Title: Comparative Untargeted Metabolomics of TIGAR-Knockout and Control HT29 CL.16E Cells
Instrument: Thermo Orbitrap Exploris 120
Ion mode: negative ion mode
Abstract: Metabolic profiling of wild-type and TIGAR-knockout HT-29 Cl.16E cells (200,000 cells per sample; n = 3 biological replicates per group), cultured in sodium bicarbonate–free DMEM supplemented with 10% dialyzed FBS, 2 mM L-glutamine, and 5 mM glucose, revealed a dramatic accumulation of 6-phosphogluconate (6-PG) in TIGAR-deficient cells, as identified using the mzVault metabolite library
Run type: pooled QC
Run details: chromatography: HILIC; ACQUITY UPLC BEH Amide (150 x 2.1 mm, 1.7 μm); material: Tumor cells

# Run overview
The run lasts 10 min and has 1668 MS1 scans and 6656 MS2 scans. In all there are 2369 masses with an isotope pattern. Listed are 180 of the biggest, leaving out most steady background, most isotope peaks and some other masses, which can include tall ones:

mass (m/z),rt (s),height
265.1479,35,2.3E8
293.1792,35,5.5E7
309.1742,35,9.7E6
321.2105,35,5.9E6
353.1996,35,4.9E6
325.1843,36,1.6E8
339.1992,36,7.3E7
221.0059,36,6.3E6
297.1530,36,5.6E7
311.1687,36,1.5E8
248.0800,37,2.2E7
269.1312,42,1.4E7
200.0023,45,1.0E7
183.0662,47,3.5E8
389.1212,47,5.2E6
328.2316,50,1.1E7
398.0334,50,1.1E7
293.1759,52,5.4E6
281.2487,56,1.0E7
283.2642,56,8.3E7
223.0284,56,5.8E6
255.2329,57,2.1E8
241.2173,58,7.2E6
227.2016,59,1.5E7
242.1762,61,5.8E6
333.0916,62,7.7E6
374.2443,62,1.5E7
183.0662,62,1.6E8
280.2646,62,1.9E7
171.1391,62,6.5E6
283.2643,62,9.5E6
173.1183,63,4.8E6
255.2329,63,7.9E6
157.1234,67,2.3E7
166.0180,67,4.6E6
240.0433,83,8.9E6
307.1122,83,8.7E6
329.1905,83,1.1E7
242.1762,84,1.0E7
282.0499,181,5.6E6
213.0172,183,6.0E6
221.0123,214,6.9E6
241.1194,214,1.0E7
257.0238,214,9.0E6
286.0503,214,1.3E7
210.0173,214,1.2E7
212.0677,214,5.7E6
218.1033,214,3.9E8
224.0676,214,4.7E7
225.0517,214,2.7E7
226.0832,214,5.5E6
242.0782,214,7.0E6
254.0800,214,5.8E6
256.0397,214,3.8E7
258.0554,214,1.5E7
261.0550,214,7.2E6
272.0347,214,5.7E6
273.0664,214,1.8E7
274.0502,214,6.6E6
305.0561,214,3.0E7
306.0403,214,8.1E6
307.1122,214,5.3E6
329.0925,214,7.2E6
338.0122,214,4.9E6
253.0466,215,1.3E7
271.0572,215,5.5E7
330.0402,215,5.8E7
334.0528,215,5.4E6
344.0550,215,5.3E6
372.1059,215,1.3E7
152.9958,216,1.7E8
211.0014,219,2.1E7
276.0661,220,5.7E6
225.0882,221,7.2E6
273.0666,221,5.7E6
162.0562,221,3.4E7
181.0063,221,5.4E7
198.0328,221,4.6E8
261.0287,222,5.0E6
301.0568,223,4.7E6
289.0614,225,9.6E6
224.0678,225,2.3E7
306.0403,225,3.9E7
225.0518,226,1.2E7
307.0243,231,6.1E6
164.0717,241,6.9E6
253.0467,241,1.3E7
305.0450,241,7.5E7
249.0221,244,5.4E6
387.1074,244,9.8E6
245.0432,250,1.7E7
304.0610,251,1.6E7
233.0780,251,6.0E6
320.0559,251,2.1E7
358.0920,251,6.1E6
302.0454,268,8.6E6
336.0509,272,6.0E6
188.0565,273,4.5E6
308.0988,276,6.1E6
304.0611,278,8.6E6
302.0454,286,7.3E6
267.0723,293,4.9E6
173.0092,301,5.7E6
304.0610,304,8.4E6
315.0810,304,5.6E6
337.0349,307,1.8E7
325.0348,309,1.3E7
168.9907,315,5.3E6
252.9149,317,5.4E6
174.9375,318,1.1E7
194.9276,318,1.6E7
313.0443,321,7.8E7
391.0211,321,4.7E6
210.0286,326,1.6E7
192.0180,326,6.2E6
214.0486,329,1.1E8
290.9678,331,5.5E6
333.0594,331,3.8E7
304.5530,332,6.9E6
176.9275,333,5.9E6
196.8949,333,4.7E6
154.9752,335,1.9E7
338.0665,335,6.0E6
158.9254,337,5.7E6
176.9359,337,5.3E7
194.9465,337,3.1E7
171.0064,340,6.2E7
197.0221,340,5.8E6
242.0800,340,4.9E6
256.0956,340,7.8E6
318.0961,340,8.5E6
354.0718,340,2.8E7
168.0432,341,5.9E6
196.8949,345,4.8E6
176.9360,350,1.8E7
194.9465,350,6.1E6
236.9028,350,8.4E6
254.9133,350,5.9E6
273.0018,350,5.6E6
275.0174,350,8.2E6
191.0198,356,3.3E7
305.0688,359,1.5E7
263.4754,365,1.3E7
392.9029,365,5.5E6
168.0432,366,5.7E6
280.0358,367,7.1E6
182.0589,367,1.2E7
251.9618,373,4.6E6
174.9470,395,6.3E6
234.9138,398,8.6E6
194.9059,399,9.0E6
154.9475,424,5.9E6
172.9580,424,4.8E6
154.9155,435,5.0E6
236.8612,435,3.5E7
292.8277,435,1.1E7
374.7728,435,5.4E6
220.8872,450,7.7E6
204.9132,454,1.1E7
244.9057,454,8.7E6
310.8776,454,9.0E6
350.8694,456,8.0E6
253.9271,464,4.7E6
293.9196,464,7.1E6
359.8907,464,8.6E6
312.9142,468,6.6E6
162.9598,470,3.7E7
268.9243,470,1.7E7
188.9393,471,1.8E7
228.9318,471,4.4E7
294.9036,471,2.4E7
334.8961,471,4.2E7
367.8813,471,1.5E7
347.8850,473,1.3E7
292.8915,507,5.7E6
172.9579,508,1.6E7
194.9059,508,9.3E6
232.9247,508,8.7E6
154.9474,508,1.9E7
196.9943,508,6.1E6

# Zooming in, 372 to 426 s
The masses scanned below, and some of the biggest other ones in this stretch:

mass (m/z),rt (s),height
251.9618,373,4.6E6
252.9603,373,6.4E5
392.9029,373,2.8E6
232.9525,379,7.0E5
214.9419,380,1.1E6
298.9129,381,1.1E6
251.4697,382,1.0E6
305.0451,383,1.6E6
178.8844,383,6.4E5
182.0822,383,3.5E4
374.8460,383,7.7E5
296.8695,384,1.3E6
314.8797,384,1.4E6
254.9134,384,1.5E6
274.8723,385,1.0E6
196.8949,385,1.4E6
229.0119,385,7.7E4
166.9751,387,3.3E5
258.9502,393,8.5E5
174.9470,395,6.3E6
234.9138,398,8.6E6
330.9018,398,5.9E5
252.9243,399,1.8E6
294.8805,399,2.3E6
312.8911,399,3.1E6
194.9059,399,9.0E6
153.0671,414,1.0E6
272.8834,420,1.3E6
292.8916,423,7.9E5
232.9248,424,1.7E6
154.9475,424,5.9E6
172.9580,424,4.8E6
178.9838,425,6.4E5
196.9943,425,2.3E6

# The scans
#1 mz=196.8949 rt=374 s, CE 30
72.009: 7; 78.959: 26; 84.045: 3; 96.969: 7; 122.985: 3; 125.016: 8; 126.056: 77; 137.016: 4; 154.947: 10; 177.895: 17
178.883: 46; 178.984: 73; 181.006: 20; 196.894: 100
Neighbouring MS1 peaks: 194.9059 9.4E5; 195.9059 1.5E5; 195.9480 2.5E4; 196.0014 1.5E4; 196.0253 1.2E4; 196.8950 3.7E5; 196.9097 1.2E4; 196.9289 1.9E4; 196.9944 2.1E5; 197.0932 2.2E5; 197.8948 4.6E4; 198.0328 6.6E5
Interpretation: Reads as inorganic or metal-containing ion. (p = 0.80) The spectrum may be mixed.

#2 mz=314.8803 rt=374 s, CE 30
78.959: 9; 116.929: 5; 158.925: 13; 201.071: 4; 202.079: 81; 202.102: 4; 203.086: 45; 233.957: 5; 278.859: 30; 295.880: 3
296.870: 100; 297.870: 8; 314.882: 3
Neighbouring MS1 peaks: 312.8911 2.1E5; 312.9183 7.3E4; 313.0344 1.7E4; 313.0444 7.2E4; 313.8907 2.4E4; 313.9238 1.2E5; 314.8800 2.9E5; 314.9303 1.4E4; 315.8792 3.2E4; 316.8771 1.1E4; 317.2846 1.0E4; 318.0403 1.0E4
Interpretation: Losses from the precursor: H2O to 296.870, 2 H2O to 278.859. Formula: undetermined. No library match.

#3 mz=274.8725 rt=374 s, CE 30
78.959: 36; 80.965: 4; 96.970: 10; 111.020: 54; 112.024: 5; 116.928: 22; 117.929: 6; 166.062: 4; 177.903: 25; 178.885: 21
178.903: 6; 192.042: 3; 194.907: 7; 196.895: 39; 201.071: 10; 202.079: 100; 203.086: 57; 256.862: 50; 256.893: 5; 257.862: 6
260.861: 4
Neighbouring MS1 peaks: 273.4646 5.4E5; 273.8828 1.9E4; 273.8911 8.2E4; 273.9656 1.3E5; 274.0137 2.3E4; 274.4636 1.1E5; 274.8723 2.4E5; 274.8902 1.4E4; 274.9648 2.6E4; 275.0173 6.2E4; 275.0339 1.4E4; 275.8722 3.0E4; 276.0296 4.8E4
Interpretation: Reads as inorganic or metal-containing ion. (p = 0.80) The spectrum may be mixed.

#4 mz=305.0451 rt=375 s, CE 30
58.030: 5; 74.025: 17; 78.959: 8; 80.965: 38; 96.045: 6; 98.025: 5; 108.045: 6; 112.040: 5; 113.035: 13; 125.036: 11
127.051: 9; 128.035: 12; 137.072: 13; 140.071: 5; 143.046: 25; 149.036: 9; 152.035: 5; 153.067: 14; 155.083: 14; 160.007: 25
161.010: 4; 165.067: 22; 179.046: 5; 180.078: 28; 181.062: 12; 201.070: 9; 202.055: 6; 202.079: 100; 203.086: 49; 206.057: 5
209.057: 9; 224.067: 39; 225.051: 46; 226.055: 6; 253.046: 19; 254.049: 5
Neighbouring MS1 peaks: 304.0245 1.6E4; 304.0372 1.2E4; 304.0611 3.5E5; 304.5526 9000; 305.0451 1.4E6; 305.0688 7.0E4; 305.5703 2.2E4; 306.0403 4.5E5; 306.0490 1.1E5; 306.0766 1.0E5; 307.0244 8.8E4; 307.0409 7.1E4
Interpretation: Small ions: 165.067 C8H9N2O2-, 143.046 C5H7N2O3-, 137.072 C7H9N2O-, 128.035 C5H6NO3-, 127.051 C5H7N2O2-, 125.036 C5H5N2O2-, 113.035 C4H5N2O2-, 108.045 C6H6NO-, 98.025 C4H4NO2-, 96.045 C5H6NO-, 74.025 C2H4NO2-. Often a marker: 74.025 (glycinate); isomers are possible. Formula: undetermined. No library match.

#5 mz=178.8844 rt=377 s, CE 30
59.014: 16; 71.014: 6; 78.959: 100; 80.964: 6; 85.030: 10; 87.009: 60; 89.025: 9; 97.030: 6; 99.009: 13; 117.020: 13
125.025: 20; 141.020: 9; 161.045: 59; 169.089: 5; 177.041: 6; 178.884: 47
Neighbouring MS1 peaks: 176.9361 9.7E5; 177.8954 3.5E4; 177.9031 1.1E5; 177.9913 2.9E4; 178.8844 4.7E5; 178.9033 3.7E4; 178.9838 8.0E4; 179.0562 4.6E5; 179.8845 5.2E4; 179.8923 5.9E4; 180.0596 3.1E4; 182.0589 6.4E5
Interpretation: Formula: undetermined. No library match. The spectrum may be mixed.

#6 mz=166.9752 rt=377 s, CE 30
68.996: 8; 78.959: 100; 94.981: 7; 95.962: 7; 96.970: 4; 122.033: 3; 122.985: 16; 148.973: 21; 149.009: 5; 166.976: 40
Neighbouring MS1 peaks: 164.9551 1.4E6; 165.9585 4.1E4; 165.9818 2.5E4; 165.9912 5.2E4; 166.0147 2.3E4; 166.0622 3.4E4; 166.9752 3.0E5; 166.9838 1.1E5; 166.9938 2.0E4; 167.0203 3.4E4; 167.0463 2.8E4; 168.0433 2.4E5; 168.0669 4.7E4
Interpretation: Ion C3H4O6P-, likely [M-H]- of C3H5O6P; structure open. (p = 0.86). Class: Organic phosphoric acids and derivatives.
Structure candidates for C3H5O6P [M-H]-, most likely first:
0.10 Phosphoenolpyruvate, C=C(OP(=O)(O)O)C(=O)O
0.05 O=C1OP(=O)(O)OCC1O (in silico)
0.04 O=P12OC(CO)C(O)(O1)O2
0.81 other
Peaks:
m/z 166.976 C3H4O6P- (precursor)
m/z 122.985 C2H4O4P- (CO2 lost)
m/z 78.959 O3P- (C3H4O3 lost)

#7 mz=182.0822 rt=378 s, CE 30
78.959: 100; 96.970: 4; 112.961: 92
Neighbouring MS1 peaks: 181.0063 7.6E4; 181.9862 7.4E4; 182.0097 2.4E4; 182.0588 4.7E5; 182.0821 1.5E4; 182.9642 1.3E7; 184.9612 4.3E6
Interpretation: The ion is C9H12NO3-. This ion alone may not settle the call. Much of the strong signal is not assigned to this ion. The spectrum may be mixed.

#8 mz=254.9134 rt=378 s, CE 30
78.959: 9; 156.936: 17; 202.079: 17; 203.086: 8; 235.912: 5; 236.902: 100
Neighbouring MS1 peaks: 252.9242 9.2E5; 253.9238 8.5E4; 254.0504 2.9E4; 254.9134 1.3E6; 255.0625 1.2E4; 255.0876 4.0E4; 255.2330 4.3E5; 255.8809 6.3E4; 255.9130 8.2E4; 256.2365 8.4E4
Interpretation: Reads as inorganic or metal-containing ion. (p = 0.80)

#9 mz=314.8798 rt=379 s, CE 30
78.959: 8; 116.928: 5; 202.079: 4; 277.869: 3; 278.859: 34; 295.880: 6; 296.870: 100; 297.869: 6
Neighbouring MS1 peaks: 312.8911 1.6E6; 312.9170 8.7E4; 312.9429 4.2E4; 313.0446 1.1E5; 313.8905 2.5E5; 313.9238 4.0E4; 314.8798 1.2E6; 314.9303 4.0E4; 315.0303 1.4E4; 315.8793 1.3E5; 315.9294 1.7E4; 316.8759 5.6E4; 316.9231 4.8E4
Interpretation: Reads as inorganic or metal-containing ion. (p = 0.80)

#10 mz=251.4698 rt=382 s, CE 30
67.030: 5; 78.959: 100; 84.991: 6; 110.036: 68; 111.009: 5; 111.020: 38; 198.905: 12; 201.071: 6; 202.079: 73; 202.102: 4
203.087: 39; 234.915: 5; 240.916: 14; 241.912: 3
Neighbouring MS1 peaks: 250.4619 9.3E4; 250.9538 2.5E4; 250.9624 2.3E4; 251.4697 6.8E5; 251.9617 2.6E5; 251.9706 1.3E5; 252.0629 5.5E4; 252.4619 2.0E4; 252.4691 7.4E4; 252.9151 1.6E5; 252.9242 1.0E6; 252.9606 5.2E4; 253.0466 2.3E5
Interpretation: Reads as multiply charged ion. This ion alone may not settle the call. (p = 0.90)

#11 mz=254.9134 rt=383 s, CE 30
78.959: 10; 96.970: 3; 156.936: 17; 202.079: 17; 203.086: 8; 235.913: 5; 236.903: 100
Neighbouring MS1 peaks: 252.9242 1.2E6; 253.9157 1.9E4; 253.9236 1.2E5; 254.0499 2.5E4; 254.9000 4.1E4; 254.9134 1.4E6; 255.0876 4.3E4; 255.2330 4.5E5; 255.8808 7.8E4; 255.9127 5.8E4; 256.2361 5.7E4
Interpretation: Reads as inorganic or metal-containing ion. (p = 0.80)

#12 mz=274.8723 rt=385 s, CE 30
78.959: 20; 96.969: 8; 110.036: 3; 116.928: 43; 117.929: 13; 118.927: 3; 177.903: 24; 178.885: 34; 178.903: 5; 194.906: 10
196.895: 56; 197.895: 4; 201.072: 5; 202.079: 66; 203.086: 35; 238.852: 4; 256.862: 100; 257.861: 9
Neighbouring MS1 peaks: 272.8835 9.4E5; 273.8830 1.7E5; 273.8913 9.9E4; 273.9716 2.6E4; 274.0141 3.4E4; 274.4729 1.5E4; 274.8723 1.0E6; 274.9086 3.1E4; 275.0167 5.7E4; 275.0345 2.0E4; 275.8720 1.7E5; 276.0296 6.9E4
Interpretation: Reads as inorganic or metal-containing ion. (p = 0.80)

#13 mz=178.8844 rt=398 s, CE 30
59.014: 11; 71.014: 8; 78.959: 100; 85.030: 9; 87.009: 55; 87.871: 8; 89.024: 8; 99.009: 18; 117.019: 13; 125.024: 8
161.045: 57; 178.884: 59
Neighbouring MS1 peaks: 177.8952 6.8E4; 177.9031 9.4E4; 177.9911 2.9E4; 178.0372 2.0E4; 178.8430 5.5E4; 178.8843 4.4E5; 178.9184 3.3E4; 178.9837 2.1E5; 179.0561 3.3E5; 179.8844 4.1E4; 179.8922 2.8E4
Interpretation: Formula: undetermined. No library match. The spectrum may be mixed.

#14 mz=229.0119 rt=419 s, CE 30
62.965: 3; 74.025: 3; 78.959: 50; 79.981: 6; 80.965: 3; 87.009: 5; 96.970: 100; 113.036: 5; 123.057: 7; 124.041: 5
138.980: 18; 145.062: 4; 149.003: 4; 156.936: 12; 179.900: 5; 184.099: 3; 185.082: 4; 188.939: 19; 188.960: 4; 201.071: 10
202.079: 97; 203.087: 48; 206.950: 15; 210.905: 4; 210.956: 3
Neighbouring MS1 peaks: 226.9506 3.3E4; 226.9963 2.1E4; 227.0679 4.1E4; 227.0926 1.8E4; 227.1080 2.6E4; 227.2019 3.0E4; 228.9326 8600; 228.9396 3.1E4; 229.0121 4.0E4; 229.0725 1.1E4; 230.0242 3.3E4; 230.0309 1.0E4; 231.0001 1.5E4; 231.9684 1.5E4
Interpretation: The ion is C5H10O8P-. The spectrum may be mixed.

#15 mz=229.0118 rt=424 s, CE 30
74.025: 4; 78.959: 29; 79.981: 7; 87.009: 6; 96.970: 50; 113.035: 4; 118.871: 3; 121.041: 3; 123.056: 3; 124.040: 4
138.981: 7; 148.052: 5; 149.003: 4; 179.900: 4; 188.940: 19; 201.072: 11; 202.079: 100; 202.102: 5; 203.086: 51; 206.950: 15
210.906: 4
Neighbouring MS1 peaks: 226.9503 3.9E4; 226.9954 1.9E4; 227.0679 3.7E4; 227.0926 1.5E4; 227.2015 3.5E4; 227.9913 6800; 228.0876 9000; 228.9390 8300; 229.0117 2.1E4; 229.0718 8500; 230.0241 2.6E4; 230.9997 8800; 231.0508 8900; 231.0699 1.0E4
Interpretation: Ion formula probably C5H10O8P-. This ion alone may not settle the call. Much of the strong signal is not assigned to this ion.

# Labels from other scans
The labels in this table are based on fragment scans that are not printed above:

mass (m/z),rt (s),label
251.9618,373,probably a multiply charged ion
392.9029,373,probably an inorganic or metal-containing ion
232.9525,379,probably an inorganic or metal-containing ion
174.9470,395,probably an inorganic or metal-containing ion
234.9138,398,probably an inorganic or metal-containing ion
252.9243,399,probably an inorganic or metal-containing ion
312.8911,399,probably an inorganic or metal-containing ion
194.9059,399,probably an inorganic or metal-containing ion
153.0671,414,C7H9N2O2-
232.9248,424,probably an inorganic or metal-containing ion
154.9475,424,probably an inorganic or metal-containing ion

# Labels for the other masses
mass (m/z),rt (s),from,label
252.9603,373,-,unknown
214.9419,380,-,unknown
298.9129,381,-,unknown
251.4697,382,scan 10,probably a multiply charged ion
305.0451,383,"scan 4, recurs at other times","unknown (perhaps background, or a peak's tail)"
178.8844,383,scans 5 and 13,unknown
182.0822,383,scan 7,probably C9H12NO3- (the spectrum may be mixed)
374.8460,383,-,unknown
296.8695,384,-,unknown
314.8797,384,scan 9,probably an inorganic or metal-containing ion
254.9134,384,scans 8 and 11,probably an inorganic or metal-containing ion
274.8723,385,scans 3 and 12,probably an inorganic or metal-containing ion
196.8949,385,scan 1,probably an inorganic or metal-containing ion
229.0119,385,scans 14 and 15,probably C5H10O8P- (the spectrum may be mixed)
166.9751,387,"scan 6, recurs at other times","probably C3H5O6P [M-H]- (perhaps background, or a peak's tail)"
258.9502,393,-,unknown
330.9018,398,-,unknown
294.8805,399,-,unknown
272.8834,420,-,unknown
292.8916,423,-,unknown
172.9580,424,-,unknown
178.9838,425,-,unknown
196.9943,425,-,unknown